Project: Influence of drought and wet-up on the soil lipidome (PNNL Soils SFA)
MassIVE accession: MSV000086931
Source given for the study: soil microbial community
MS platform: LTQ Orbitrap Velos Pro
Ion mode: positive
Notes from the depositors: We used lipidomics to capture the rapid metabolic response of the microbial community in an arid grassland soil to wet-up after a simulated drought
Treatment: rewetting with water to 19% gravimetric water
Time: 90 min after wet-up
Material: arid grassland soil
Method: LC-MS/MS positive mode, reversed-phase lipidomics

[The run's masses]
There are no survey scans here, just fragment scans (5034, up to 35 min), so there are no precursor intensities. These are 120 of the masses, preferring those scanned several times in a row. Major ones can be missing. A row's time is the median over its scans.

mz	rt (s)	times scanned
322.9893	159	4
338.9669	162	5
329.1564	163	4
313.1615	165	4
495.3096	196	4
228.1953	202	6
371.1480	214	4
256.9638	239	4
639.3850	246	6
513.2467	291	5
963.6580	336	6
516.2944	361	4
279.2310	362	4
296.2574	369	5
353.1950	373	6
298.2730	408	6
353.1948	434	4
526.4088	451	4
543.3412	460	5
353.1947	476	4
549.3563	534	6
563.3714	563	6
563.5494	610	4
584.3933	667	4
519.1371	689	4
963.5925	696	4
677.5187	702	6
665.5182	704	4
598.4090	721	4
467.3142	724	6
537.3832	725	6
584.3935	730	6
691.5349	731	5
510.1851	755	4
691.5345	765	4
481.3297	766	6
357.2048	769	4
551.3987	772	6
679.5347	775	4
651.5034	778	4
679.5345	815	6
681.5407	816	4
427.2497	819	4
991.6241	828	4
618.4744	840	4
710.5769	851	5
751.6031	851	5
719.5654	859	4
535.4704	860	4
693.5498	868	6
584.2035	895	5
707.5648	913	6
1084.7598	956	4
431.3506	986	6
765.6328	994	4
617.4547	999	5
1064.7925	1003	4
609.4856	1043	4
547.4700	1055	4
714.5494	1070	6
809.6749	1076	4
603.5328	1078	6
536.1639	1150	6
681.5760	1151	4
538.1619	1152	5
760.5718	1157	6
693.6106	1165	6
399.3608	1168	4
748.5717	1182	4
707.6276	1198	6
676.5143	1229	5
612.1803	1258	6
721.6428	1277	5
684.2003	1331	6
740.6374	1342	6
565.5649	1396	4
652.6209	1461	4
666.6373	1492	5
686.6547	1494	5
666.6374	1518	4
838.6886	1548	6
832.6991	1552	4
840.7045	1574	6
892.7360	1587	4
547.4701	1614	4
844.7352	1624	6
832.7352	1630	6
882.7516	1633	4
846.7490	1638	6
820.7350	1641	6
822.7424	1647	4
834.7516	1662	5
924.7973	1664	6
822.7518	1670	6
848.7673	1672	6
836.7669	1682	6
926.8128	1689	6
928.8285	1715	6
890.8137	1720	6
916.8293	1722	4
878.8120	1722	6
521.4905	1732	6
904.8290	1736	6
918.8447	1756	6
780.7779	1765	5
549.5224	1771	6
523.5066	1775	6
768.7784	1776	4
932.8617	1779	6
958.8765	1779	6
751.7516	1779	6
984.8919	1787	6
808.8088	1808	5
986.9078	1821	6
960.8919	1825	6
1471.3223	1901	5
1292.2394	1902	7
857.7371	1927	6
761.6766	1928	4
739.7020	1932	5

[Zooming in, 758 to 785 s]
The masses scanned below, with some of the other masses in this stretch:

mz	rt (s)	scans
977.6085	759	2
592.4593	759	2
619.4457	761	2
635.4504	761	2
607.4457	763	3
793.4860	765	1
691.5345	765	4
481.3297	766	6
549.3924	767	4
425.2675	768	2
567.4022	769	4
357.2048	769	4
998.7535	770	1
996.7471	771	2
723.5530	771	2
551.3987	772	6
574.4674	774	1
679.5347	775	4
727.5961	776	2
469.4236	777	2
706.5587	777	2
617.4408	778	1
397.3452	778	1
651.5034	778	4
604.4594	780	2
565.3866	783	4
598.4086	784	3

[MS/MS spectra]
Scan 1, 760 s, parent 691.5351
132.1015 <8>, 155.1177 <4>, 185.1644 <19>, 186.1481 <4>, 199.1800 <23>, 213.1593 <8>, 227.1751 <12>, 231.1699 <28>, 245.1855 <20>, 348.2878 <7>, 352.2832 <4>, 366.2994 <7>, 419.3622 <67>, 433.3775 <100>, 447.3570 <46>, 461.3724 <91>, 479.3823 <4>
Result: Reads as inorganic or metal-containing ion. This scan alone may not settle the call. (p = 0.78)

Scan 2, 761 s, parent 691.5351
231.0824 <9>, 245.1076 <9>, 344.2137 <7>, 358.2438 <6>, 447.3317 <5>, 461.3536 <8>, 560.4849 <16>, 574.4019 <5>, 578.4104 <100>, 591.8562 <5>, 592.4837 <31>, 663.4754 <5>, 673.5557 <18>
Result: Reads as inorganic or metal-containing ion. This scan alone may not settle the call. (p = 0.78)

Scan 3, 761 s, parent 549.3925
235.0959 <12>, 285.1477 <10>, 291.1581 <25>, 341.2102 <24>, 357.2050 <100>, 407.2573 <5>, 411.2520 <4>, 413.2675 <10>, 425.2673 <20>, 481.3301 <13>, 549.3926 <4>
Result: Ion formula probably C36H53O4+. (p = 0.79). Class: Prenol lipids.
Fragment ions:
- 235.0959: C13H15O4+
- 285.1477: C18H21O3+
- 291.1581: C17H23O4+
- 341.2102: C22H29O3+
- 357.2050: C22H29O4+ loss of C14H24
- 407.2573: C27H35O3+ loss of C9H18O
- 411.2520: C26H35O4+ loss of C10H18
- 413.2675: C26H37O4+ loss of C10H16
- 425.2673: C27H37O4+ loss of C9H16
- 481.3301: C31H45O4+ loss of C5H8
- 549.3926: precursor

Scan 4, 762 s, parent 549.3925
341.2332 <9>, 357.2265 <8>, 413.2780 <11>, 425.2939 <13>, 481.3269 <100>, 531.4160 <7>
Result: Ion formula probably C36H53O4+. This scan alone may not settle the call.

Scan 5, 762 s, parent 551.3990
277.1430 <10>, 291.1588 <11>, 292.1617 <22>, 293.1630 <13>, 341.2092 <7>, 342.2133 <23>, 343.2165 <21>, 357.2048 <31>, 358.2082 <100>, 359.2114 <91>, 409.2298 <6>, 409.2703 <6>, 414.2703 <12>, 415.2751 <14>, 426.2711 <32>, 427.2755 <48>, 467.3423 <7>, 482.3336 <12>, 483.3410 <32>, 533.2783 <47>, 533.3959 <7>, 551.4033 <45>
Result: Ion formula probably C36H53O4+. What was isolated is the M+2 isotope of that ion.

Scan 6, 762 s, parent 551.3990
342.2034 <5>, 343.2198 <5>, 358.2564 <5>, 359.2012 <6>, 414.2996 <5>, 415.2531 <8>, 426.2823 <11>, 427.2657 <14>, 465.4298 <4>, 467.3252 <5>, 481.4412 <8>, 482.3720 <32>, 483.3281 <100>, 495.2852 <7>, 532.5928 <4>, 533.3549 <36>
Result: Ion formula probably C36H53O4+. What was isolated is the M+2 isotope of that ion.

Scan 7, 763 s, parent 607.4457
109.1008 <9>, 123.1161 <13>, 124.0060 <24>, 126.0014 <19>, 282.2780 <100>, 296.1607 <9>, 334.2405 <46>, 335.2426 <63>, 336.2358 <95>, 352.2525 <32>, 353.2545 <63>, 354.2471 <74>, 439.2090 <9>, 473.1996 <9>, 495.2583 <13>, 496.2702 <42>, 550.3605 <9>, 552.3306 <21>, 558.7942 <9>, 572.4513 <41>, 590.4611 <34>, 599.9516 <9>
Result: Small ions: 123.1161 C9H15+, 109.1008 C8H13+. No formula scored well. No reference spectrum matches.

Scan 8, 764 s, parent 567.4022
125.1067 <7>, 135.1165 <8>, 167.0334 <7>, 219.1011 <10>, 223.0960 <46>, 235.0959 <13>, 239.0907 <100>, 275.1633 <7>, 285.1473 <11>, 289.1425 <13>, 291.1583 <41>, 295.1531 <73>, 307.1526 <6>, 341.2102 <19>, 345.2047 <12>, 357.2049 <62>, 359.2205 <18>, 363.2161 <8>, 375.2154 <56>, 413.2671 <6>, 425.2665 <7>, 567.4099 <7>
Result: Tentatively Furoadhyperforin B, CCC(C)C(=O)C12C(=O)C3=C(OC(C(C)(C)O)C3)C(CC=C(C)C)(CC(CC=C(C)C)C1(C)CCC=C(C)C)C2=O or a related isomer (C36H54O5, [M+H]+). (p = 0.52). Class: Prenol lipids.
Fragment ions:
- 135.1165: C10H15+
- 167.0334: C8H7O4+
- 219.1011: C13H15O3+
- 223.0960: C12H15O4+
- 235.0959: C13H15O4+
- 239.0907: C12H15O5+
- 275.1633: C17H23O3+
- 285.1473: C18H21O3+
- 289.1425: C17H21O4+
- 291.1583: C17H23O4+
- 295.1531: C16H23O5+
- 307.1526: C17H23O5+
- 341.2102: C22H29O3+
- 345.2047: C21H29O4+
- 357.2049: C22H29O4+
- 359.2205: C22H31O4+
- 363.2161: C21H31O5+
- 375.2154: C22H31O5+ loss of C14H24
- 413.2671: C26H37O4+ loss of C10H18O
- 425.2665: C27H37O4+ loss of C9H18O

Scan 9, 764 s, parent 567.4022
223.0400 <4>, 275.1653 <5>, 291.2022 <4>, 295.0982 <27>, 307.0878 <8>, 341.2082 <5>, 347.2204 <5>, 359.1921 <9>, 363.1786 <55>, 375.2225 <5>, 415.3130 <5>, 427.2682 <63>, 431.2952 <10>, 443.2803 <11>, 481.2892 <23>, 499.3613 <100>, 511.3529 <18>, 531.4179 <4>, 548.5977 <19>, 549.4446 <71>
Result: Ion formula probably C36H55O5+. This scan alone may not settle the call. Some main peaks are unassigned, so the spectrum may be mixed.

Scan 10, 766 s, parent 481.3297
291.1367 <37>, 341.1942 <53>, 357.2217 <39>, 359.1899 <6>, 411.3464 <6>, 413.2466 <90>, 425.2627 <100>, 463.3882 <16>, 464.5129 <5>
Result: Ion formula probably C31H45O4+. This scan alone may not settle the call. Some main peaks are unassigned, so the spectrum may be mixed.

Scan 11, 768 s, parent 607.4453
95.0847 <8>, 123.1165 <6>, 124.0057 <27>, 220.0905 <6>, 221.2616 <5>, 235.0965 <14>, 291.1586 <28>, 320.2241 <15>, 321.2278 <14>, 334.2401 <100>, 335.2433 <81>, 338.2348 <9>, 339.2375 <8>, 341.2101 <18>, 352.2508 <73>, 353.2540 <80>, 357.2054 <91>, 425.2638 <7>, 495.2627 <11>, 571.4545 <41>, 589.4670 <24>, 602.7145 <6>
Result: Small ions: 123.1165 C9H15+, 95.0847 C7H11+. Ranked ion formulas (unconfirmed): C38H59N2O4+ 0.23. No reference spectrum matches.

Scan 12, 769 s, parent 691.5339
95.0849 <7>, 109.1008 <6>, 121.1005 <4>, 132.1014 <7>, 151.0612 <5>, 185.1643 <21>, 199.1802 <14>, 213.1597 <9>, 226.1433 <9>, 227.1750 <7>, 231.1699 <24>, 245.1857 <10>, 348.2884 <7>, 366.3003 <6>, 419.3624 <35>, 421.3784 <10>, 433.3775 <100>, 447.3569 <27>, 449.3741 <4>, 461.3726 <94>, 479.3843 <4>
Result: Small ions: 132.1014 C6H14NO2+, 109.1008 C8H13+, 95.0849 C7H11+. Ranked ion formulas (unconfirmed): C39H71N4O6+ 0.25. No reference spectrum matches.

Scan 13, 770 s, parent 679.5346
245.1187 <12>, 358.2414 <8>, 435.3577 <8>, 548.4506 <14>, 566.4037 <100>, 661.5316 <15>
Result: Ranked ion formulas (unconfirmed): C36H76N2O7P+ 0.09. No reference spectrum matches.

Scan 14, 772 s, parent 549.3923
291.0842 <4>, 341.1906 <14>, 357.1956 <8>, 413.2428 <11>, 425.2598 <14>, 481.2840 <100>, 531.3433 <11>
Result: Ion formula probably C36H53O4+. This scan alone may not settle the call. Some main peaks are unassigned, so the spectrum may be mixed.

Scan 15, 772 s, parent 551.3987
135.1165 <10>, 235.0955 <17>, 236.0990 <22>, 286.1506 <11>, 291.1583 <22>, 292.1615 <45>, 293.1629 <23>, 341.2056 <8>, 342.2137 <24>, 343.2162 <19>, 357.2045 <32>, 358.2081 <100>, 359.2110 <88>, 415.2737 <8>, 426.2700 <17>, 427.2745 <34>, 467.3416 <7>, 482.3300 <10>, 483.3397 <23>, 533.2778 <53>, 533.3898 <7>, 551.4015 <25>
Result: Ion formula probably C36H53O4+. What was isolated is the M+2 isotope of that ion.

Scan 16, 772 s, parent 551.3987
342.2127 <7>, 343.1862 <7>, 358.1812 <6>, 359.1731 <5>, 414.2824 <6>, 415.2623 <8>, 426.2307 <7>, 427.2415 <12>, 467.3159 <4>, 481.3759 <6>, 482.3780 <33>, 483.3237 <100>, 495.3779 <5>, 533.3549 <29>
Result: Ion formula probably C36H53O4+. What was isolated is the M+2 isotope of that ion. (p = 0.66)

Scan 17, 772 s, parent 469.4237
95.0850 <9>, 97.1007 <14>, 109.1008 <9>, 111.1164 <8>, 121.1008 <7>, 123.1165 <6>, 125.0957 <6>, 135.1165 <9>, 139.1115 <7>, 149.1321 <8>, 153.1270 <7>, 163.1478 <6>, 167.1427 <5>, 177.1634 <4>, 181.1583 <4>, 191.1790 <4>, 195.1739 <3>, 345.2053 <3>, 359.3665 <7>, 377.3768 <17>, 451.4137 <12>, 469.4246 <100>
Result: Tentatively the lipid MG 26:1 (C29H56O4, [M+H]+). (p = 0.61).
Fragment ions:
- 95.0850: C7H11+
- 97.1007: C7H13+
- 109.1008: C8H13+
- 111.1164: C8H15+
- 121.1008: C9H13+
- 123.1165: C9H15+
- 125.0957: C8H13O+
- 135.1165: C10H15+
- 139.1115: C9H15O+
- 149.1321: C11H17+
- 153.1270: C10H17O+
- 163.1478: C12H19+
- 167.1427: C11H19O+
- 177.1634: C13H21+
- 181.1583: C12H21O+
- 191.1790: C14H23+
- 195.1739: C13H23O+
- 359.3665: C26H47+
- 377.3768: C26H49O+ loss of C3H8O3
- 451.4137: C29H55O3+ loss of H2O
- 469.4246: precursor

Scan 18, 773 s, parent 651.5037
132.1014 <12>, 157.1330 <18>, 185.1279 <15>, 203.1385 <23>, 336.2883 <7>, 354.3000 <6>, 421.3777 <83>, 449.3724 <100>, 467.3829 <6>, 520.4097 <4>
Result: Small ions: 157.1330 C8H17N2O+, 132.1014 C6H14NO2+. No formula scored well. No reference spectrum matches.

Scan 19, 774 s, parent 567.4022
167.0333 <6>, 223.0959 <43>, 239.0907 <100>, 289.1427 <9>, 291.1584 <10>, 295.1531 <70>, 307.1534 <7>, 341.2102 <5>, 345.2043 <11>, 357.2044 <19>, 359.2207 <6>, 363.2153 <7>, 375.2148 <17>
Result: Tentatively Furoadhyperforin B, CCC(C)C(=O)C12C(=O)C3=C(OC(C(C)(C)O)C3)C(CC=C(C)C)(CC(CC=C(C)C)C1(C)CCC=C(C)C)C2=O or a related isomer (C36H54O5, [M+H]+). (p = 0.52). Class: Prenol lipids.
Fragment ions:
- 167.0333: C8H7O4+
- 223.0959: C12H15O4+
- 239.0907: C12H15O5+
- 289.1427: C17H21O4+
- 291.1584: C17H23O4+
- 295.1531: C16H23O5+
- 307.1534: C17H23O5+
- 341.2102: C22H29O3+
- 345.2043: C21H29O4+
- 357.2044: C22H29O4+
- 359.2207: C22H31O4+
- 363.2153: C21H31O5+
- 375.2148: C22H31O5+ loss of C14H24

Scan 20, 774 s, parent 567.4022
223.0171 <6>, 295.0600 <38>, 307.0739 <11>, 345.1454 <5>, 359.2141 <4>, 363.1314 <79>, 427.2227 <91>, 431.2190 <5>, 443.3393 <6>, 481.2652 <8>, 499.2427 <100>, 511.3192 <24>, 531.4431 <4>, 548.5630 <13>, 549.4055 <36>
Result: Composition C36H55O5+; not identified further. This scan alone may not settle the call. Some main peaks are unassigned, so the spectrum may be mixed.

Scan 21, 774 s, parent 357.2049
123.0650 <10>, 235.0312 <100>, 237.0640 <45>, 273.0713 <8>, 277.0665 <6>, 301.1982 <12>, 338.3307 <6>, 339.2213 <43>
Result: Composition C22H29O4+; not identified further. This scan alone may not settle the call. Some main peaks are unassigned, so the spectrum may be mixed.

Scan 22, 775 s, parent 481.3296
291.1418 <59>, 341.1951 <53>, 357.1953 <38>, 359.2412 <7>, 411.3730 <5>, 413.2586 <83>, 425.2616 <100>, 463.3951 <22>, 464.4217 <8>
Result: Ion formula probably C31H45O4+. This scan alone may not settle the call. Some main peaks are unassigned, so the spectrum may be mixed.

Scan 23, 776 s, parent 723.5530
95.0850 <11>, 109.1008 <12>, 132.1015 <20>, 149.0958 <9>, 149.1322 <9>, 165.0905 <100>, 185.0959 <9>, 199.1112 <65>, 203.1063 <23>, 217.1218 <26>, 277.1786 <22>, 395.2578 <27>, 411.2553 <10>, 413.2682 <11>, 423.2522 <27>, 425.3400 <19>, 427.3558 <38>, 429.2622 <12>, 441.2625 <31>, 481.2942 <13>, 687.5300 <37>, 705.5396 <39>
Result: C46H75O6+; most likely C46H74O6 as [M+H]+. No structure assigned. (p = 0.73).
Fragment ions:
- 95.0850: C7H11+
- 109.1008: C8H13+
- 149.0958: C10H13O+
- 149.1322: C11H17+
- 165.0905: C10H13O2+
- 185.0959: C13H13O+
- 199.1112: C14H15O+
- 203.1063: C13H15O2+
- 217.1218: C14H17O2+
- 277.1786: C17H25O3+
- 395.2578: C26H35O3+
- 413.2682: C26H37O4+
- 423.2522: C27H35O4+
- 425.3400: C29H45O2+
- 427.3558: C29H47O2+
- 429.2622: C26H37O5+
- 441.2625: C27H37O5+
- 481.2942: C30H41O5+
- 687.5300: C46H71O4+ loss of 2 H2O

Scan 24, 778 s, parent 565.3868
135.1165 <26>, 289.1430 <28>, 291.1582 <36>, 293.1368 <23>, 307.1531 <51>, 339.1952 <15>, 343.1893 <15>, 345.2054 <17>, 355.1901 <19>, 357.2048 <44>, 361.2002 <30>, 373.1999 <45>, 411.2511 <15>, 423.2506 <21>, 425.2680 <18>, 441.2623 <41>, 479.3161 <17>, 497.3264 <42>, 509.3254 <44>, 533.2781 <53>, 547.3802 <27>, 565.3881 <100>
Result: C36H53O5+; most likely C36H52O5 as [M+H]+. No structure assigned. (p = 0.73). Class: Prenol lipids.
Fragment ions:
- 135.1165: C10H15+
- 289.1430: C17H21O4+
- 291.1582: C17H23O4+
- 293.1368: C16H21O5+
- 307.1531: C17H23O5+
- 339.1952: C22H27O3+
- 343.1893: C21H27O4+
- 345.2054: C21H29O4+
- 355.1901: C22H27O4+
- 357.2048: C22H29O4+
- 361.2002: C21H29O5+
- 373.1999: C22H29O5+ loss of C14H24
- 411.2511: C26H35O4+ loss of C10H18O
- 423.2506: C27H35O4+ loss of C9H18O
- 425.2680: C27H37O4+ loss of C9H16O
- 441.2623: C27H37O5+ loss of C9H16
- 479.3161: C31H43O4+ loss of C5H10O
- 497.3264: C31H45O5+ loss of C5H8
- 509.3254: C32H45O5+ loss of C4H8
- 565.3881: precursor

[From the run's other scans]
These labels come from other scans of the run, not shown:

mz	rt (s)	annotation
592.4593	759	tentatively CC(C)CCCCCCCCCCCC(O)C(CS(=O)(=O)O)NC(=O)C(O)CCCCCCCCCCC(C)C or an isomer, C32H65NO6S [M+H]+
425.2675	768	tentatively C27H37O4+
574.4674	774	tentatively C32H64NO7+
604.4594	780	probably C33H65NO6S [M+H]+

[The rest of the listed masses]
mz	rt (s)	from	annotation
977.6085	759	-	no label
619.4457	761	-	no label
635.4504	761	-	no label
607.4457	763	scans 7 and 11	no label
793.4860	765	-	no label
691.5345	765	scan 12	no label
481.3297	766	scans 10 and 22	tentatively C31H45O4+ (the spectrum may be mixed)
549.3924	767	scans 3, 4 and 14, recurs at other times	tentatively C36H53O4+ (perhaps background, or a peak's tail)
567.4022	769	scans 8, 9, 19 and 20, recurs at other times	tentatively Furoadhyperforin B or an isomer, C36H54O5 [M+H]+ (perhaps background, or a peak's tail)
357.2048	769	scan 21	probably C22H29O4+ (the spectrum may be mixed)
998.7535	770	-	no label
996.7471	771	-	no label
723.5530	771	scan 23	probably C46H74O6 [M+H]+
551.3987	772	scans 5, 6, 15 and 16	perhaps an isotope peak of C36H53O4+
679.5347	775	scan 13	no label
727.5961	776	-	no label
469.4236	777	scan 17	tentatively MG 26:1, C29H56O4 [M+H]+
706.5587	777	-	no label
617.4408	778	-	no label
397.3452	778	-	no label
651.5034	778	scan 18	no label
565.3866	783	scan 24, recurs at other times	probably C36H52O5 [M+H]+ (perhaps background, or a peak's tail)
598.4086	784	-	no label